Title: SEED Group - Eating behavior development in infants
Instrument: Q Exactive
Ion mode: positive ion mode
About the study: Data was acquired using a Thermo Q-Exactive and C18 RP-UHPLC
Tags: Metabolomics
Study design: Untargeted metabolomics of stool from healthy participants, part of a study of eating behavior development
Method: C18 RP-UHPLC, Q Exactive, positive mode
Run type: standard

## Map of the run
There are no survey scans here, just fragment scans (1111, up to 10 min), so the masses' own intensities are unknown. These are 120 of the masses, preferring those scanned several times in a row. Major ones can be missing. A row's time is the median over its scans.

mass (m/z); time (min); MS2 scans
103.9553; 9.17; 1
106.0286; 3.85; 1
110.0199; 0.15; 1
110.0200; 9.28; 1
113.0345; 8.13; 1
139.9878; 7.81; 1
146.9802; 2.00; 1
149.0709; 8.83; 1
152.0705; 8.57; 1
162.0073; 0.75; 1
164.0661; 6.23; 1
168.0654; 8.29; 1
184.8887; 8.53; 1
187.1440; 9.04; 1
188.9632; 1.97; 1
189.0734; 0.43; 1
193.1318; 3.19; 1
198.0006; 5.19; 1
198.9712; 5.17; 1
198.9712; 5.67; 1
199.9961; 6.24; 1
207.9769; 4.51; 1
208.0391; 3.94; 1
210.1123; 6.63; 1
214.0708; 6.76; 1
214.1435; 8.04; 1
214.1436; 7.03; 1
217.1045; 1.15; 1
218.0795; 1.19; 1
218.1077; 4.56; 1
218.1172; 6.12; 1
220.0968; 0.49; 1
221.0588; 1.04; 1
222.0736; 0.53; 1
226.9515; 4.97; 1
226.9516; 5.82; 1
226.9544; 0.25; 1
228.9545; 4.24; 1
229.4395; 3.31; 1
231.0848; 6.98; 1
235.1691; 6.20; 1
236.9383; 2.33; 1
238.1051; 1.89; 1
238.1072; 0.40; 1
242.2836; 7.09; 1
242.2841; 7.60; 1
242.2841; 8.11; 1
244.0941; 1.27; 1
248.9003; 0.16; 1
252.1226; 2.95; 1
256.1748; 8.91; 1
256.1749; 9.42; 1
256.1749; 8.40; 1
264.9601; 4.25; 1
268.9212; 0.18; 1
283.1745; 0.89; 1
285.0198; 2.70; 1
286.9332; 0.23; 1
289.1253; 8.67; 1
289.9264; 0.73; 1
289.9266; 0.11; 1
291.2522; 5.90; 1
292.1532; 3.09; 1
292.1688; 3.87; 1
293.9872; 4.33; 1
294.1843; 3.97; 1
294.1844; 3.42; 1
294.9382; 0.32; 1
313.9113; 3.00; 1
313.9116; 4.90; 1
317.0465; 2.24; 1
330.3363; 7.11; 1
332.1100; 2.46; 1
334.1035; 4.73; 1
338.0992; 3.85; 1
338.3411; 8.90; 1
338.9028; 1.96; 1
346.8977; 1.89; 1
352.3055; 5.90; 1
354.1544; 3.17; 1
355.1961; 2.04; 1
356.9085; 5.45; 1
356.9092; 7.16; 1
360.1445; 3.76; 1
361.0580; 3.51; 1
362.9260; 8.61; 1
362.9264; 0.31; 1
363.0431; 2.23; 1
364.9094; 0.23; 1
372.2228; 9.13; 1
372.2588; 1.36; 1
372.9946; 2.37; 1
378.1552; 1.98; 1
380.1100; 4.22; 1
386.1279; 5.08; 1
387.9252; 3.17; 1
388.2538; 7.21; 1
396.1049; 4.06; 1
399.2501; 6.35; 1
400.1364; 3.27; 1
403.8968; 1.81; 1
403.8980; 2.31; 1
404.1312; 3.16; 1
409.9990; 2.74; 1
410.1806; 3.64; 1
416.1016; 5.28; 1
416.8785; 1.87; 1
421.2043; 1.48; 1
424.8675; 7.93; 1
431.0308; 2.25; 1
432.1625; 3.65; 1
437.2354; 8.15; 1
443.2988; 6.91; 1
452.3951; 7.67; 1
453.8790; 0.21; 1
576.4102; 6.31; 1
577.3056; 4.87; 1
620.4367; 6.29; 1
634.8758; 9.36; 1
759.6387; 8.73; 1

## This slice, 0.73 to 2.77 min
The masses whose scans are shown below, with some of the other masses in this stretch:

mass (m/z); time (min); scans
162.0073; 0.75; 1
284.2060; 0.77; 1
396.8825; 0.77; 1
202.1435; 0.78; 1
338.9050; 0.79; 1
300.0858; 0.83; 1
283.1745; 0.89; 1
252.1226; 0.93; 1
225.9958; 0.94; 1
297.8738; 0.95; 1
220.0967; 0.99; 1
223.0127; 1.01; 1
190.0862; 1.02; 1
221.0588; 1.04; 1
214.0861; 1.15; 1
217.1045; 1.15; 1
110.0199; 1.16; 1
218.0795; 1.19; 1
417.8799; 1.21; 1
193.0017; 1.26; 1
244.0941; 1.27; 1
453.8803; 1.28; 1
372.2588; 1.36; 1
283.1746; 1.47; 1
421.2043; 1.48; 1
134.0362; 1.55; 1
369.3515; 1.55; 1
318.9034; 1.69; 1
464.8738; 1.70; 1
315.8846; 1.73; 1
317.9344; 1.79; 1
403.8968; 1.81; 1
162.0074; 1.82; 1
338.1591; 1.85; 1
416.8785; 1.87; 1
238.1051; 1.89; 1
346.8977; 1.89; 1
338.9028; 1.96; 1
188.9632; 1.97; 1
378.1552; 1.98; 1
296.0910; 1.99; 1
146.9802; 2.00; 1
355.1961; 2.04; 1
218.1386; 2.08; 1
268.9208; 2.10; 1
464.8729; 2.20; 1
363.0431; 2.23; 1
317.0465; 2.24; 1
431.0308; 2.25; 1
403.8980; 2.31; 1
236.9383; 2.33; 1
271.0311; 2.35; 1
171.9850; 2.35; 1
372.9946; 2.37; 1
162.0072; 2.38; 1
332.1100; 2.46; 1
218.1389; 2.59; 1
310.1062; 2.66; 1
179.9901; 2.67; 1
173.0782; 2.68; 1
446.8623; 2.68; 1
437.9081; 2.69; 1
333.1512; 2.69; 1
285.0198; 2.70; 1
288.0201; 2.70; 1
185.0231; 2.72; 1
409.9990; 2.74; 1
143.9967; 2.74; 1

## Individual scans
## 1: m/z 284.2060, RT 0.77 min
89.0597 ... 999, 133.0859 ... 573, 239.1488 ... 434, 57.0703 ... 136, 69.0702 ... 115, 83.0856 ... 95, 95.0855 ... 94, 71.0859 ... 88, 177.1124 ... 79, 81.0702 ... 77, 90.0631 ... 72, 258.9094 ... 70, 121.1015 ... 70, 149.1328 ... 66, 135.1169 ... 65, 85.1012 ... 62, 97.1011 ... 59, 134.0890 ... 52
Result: Likely formula C12H26O6 ([M+NH4]+, ion C12H30NO6+). Estimated probability 0.95.
Candidates for C12H26O6 [M+NH4]+, with the chance of each: 3,6,9,12,15-Pentaoxaheptadecan-1-ol, CCOCCOCCOCCOCCOCCO: 0.12; something else: 0.88
Peak assignments: 57.0703 C4H9+; 69.0702 C5H9+; 71.0859 C5H11+; 81.0702 C6H9+; 83.0856 C6H11+; 85.1012 C6H13+; 89.0597 C4H9O2+; 95.0855 C7H11+; 97.1011 C7H13+; 121.1015 C9H13+; 133.0859 C6H13O3+; 135.1169 C10H15+; 149.1328 C11H17+; 239.1488 C10H23O6+

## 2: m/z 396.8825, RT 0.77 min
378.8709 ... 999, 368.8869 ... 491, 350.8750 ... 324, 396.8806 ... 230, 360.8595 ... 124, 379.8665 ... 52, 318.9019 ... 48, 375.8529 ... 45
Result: Likely inorganic or metal-containing ion. Estimated probability 0.80.

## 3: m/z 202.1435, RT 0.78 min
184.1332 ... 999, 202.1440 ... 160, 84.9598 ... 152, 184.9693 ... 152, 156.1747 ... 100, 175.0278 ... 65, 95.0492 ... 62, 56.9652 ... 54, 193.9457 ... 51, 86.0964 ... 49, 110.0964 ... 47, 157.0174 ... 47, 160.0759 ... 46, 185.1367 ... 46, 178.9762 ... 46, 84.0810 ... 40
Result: Ion formula probably C10H20NO3+. Estimated probability 0.88.
Peak assignments: 84.0810 C5H10N+; 86.0964 C5H12N+; 95.0492 C6H7O+; 110.0964 C7H12N+; 184.1332 C10H18NO2+; 202.1440 C10H20NO3+ (precursor)

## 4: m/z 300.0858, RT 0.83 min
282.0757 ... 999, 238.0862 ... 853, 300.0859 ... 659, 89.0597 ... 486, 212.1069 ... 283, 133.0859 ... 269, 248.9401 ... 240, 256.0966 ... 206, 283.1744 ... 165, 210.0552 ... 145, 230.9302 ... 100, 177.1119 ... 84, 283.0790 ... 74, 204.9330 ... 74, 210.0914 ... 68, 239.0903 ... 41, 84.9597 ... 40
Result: Likely formula C16H13NO5 ([M+H]+, ion C16H14NO5+). Estimated probability 0.85.
Peak assignments: 210.0552 C13H8NO2+; 210.0914 C14H12NO+; 212.1069 C14H14NO+; 238.0862 C15H12NO2+; 256.0966 C15H14NO3+; 282.0757 C16H12NO4+; 300.0859 C16H14NO5+ (precursor)

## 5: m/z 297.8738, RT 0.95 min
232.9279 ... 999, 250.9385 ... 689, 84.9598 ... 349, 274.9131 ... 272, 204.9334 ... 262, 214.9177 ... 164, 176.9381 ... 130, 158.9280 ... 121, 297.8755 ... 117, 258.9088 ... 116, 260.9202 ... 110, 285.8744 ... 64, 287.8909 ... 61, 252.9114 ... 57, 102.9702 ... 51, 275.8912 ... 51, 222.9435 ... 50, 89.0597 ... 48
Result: Likely inorganic or metal-containing ion. Estimated probability 0.80.

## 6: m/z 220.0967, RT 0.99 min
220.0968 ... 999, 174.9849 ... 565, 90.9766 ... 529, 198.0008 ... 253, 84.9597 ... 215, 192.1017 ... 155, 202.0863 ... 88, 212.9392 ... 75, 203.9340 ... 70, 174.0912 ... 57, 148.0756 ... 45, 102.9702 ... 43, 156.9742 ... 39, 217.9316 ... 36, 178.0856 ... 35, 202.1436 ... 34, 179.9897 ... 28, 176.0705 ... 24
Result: Ion formula probably C12H14NO3+. This scan alone may not settle the call. Much of the strong signal is not assigned to this ion.

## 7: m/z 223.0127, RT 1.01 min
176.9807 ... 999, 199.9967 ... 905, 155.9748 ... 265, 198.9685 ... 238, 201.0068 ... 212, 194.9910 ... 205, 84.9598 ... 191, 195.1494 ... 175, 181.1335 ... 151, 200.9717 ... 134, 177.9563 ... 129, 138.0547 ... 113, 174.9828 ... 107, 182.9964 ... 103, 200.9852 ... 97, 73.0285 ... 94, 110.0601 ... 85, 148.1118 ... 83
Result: Precursor loses C2H7N to 177.9563. Fragments with one fitting formula: 73.0285 C3H5O2+.

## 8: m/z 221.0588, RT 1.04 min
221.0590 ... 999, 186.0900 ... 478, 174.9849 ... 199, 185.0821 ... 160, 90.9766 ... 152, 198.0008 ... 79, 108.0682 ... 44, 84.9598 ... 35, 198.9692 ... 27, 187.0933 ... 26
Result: Likely formula C10H9ClN4 ([M+H]+, ion C10H10ClN4+). This scan alone may not settle the call. Estimated probability 0.86.
Candidates for C10H9ClN4 [M+H]+, with the chance of each: 4-N-(5-chloropyrimidin-2-yl)benzene-1,4-diamine, Nc1ccc(Nc2ncc(Cl)cn2)cc1: 0.24; Nc1ccc(Nc2nccc(Cl)n2)cc1 (in silico): 0.11; 4-N-(6-chloropyridazin-3-yl)benzene-1,4-diamine, Nc1ccc(Nc2ccc(Cl)nn2)cc1: 0.03; something else: 0.62
Peak assignments: 185.0821 C10H9N4+; 186.0900 C10H10N4+•; 221.0590 C10H10ClN4+ (precursor)

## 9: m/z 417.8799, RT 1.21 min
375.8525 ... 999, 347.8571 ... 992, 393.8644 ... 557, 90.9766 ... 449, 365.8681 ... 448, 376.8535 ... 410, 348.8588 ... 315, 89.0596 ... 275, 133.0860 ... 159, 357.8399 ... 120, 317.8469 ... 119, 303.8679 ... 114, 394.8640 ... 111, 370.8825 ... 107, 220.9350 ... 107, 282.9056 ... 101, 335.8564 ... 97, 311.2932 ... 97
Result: Likely inorganic or metal-containing ion. Estimated probability 0.80.

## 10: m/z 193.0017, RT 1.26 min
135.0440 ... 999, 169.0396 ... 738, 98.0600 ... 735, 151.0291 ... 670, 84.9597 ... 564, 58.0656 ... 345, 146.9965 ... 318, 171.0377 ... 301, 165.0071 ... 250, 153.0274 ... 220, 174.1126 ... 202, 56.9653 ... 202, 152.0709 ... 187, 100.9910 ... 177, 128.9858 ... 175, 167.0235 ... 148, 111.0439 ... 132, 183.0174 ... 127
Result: Probably not a sample metabolite as such: calcium adduct ion, CaC4H9O6+. Estimated probability 0.61.

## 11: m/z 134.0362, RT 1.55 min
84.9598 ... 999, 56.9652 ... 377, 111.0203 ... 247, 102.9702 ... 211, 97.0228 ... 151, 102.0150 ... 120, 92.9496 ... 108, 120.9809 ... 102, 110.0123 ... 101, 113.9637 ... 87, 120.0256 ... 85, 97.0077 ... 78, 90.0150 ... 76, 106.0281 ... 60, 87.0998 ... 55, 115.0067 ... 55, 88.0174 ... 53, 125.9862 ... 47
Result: Probably not a sample metabolite as such: calcium adduct ion, CaC2H10N2O2+. Estimated probability 0.78.

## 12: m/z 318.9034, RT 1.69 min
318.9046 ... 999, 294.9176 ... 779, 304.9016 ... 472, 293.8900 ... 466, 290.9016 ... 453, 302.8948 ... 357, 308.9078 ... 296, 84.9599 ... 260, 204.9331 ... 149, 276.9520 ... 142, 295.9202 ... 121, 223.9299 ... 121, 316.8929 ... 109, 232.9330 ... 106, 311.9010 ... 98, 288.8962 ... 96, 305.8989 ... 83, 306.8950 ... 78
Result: Likely inorganic or metal-containing ion. Estimated probability 0.80.

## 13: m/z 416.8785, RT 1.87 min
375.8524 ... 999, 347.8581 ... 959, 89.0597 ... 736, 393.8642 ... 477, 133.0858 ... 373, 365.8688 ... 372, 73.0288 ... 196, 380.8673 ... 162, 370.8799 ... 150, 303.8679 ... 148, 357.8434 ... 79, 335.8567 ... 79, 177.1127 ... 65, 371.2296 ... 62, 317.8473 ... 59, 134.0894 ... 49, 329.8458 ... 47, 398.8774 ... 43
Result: Likely inorganic or metal-containing ion. Estimated probability 0.80.

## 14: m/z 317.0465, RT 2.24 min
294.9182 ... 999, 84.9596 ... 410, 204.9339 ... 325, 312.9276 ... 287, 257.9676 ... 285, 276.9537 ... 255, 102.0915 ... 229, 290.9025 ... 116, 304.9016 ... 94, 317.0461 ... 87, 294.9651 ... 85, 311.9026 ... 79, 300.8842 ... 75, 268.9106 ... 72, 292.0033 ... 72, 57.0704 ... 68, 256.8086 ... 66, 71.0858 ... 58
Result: Likely inorganic or metal-containing ion. Estimated probability 0.80.

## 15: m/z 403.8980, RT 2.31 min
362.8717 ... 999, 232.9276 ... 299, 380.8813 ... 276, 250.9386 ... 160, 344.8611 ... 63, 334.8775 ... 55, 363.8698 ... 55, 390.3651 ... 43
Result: Likely inorganic or metal-containing ion. Estimated probability 0.80.

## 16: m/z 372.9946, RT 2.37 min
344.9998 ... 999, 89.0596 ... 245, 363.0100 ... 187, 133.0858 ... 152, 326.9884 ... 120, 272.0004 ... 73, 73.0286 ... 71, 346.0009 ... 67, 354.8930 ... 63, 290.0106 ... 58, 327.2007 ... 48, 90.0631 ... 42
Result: Precursor loses CO to 344.9998, CH2O2 to 326.9884. Fragments with one fitting formula: 89.0596 C4H9O2+, 73.0286 C3H5O2+. Formula candidates: C14H15BrClN2O3+ 0.21; C16H9N2O5S2+ 0.12.

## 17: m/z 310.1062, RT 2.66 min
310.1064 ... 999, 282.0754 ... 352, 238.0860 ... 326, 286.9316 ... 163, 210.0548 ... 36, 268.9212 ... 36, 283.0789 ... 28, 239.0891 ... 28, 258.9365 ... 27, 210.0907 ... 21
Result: Ion formula probably C18H16NO4+. Estimated probability 0.65.
Peak assignments: 210.0548 C13H8NO2+; 210.0907 C14H12NO+; 238.0860 C15H12NO2+; 282.0754 C16H12NO4+; 310.1064 C18H16NO4+ (precursor)

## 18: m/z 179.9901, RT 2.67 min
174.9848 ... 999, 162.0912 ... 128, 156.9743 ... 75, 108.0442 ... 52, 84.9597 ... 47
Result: Likely inorganic or metal-containing ion. This scan alone may not settle the call. Estimated probability 0.78.

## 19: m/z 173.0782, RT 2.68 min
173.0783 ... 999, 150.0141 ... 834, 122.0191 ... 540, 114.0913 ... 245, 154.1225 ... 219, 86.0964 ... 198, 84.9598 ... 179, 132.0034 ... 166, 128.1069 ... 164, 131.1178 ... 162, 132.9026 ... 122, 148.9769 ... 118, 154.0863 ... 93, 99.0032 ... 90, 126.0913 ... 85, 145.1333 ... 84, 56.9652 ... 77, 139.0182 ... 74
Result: Unassigned.

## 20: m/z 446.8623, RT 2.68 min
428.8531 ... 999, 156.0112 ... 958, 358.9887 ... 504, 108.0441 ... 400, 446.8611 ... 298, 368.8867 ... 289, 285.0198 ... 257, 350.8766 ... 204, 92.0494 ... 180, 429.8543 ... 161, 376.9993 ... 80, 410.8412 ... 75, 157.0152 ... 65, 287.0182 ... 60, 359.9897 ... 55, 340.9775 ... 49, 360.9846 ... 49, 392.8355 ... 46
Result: Likely inorganic or metal-containing ion. This scan alone may not settle the call. Estimated probability 0.63.

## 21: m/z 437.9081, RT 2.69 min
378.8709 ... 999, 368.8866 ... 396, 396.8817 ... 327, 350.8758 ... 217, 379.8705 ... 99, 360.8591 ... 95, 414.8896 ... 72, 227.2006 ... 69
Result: Likely inorganic or metal-containing ion. Estimated probability 0.80.

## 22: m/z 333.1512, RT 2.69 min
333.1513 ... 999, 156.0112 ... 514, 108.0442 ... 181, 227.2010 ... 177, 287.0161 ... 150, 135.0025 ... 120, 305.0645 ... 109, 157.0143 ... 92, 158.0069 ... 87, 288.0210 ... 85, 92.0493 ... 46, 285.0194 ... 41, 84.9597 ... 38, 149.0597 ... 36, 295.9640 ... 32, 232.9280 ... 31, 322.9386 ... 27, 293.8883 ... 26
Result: Ion formula C13H26NaO8+; adduct and structure open. Another ion of the same compound would help confirm this. Much of the strong signal is not assigned to this ion.

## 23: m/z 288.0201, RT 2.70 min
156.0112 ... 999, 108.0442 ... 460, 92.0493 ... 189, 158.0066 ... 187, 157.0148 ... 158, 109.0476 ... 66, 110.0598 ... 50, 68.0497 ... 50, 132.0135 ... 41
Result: Tentatively Cc1onc(NS(=O)(=O)c2ccc(N)cc2)c1Cl (C10H10ClN3O3S, [M+H]+). Estimated probability 0.67.
Candidates for C10H10ClN3O3S [M+H]+, with the chance of each: Cc1onc(NS(=O)(=O)c2ccc(N)cc2)c1Cl: 0.67; something else: 0.33
Peak assignments: 68.0497 C4H6N+; 92.0493 C6H6N+; 108.0442 C6H6NO+; 110.0598 C6H8NO+; 156.0112 C6H6NO2S+

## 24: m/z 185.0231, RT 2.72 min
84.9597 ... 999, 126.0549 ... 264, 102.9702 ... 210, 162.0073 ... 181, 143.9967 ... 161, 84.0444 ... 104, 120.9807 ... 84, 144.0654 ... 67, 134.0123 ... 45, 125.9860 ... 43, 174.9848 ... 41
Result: Probably not a sample metabolite as such: calcium adduct ion, CaC5H9N2O3+. Estimated probability 0.68.

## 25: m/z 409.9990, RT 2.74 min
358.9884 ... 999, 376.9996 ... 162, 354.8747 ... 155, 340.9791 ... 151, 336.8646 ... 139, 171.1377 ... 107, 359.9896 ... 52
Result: Formula candidates: C16H12NO8S2+ 0.28.

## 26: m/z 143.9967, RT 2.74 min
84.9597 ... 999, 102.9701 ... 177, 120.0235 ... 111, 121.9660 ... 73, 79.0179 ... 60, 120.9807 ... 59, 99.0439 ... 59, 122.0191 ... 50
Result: Likely inorganic or metal-containing ion. Estimated probability 0.80.

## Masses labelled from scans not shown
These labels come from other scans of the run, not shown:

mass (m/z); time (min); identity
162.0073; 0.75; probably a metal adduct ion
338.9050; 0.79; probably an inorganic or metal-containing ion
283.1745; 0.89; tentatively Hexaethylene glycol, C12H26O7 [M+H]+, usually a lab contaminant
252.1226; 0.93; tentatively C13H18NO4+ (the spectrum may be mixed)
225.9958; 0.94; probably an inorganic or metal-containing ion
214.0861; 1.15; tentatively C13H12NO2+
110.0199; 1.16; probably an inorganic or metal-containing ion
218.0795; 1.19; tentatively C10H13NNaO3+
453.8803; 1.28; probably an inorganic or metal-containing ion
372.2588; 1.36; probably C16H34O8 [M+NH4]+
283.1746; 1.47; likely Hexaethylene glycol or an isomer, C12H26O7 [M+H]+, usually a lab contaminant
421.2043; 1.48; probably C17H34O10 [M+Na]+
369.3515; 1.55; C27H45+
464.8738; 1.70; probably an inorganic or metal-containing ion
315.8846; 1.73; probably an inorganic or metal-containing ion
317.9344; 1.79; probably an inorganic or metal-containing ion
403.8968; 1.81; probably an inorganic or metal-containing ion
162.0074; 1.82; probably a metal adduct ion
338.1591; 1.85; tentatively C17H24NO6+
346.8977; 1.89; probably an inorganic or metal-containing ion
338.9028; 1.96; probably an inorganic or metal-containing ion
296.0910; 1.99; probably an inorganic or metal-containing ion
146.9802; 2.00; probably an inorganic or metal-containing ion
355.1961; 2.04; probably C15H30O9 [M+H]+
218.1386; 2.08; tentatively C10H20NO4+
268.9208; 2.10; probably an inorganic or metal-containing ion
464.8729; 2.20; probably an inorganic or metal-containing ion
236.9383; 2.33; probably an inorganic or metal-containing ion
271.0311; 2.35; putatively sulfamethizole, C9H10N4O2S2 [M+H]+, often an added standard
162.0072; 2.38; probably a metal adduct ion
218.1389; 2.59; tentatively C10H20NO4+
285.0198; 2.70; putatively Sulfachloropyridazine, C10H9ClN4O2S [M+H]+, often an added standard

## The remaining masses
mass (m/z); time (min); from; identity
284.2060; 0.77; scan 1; probably C12H26O6 [M+NH4]+
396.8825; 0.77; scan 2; probably an inorganic or metal-containing ion
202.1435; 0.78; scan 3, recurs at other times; tentatively C10H20NO3+ (perhaps background, or a peak's tail)
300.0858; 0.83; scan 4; probably C16H13NO5 [M+H]+
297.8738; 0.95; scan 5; probably an inorganic or metal-containing ion
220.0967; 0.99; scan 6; tentatively C12H14NO3+ (the spectrum may be mixed)
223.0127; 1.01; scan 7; unlabelled
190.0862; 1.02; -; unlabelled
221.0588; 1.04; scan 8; probably C10H9ClN4 [M+H]+
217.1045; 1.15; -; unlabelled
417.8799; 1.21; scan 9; probably an inorganic or metal-containing ion
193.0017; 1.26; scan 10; probably a calcium adduct ion
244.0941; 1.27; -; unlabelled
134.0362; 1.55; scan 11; probably a calcium adduct ion
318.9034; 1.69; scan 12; probably an inorganic or metal-containing ion
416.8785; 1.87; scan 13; probably an inorganic or metal-containing ion
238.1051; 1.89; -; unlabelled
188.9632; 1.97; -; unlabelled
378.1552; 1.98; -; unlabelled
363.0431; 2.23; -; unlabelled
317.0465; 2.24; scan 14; probably an inorganic or metal-containing ion
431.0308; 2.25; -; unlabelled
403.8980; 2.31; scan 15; probably an inorganic or metal-containing ion
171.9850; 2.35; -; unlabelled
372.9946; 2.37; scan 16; unlabelled
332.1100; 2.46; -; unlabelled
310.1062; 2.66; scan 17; tentatively C18H16NO4+
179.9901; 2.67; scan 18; probably an inorganic or metal-containing ion
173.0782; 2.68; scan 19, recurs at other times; unlabelled (perhaps background, or a peak's tail)
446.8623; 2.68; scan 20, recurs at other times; probably an inorganic or metal-containing ion (perhaps background, or a peak's tail)
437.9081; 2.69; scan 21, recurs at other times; probably an inorganic or metal-containing ion (perhaps background, or a peak's tail)
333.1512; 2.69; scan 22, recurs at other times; probably C13H26NaO8+ (the spectrum may be mixed) (perhaps background, or a peak's tail)
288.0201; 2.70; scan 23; tentatively Cc1onc(NS(=O)(=O)c2ccc(N)cc2)c1Cl, C10H10ClN3O3S [M+H]+, often an added standard
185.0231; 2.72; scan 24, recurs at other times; probably a calcium adduct ion (perhaps background, or a peak's tail)
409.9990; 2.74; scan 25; unlabelled
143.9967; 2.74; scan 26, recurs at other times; probably an inorganic or metal-containing ion (perhaps background, or a peak's tail)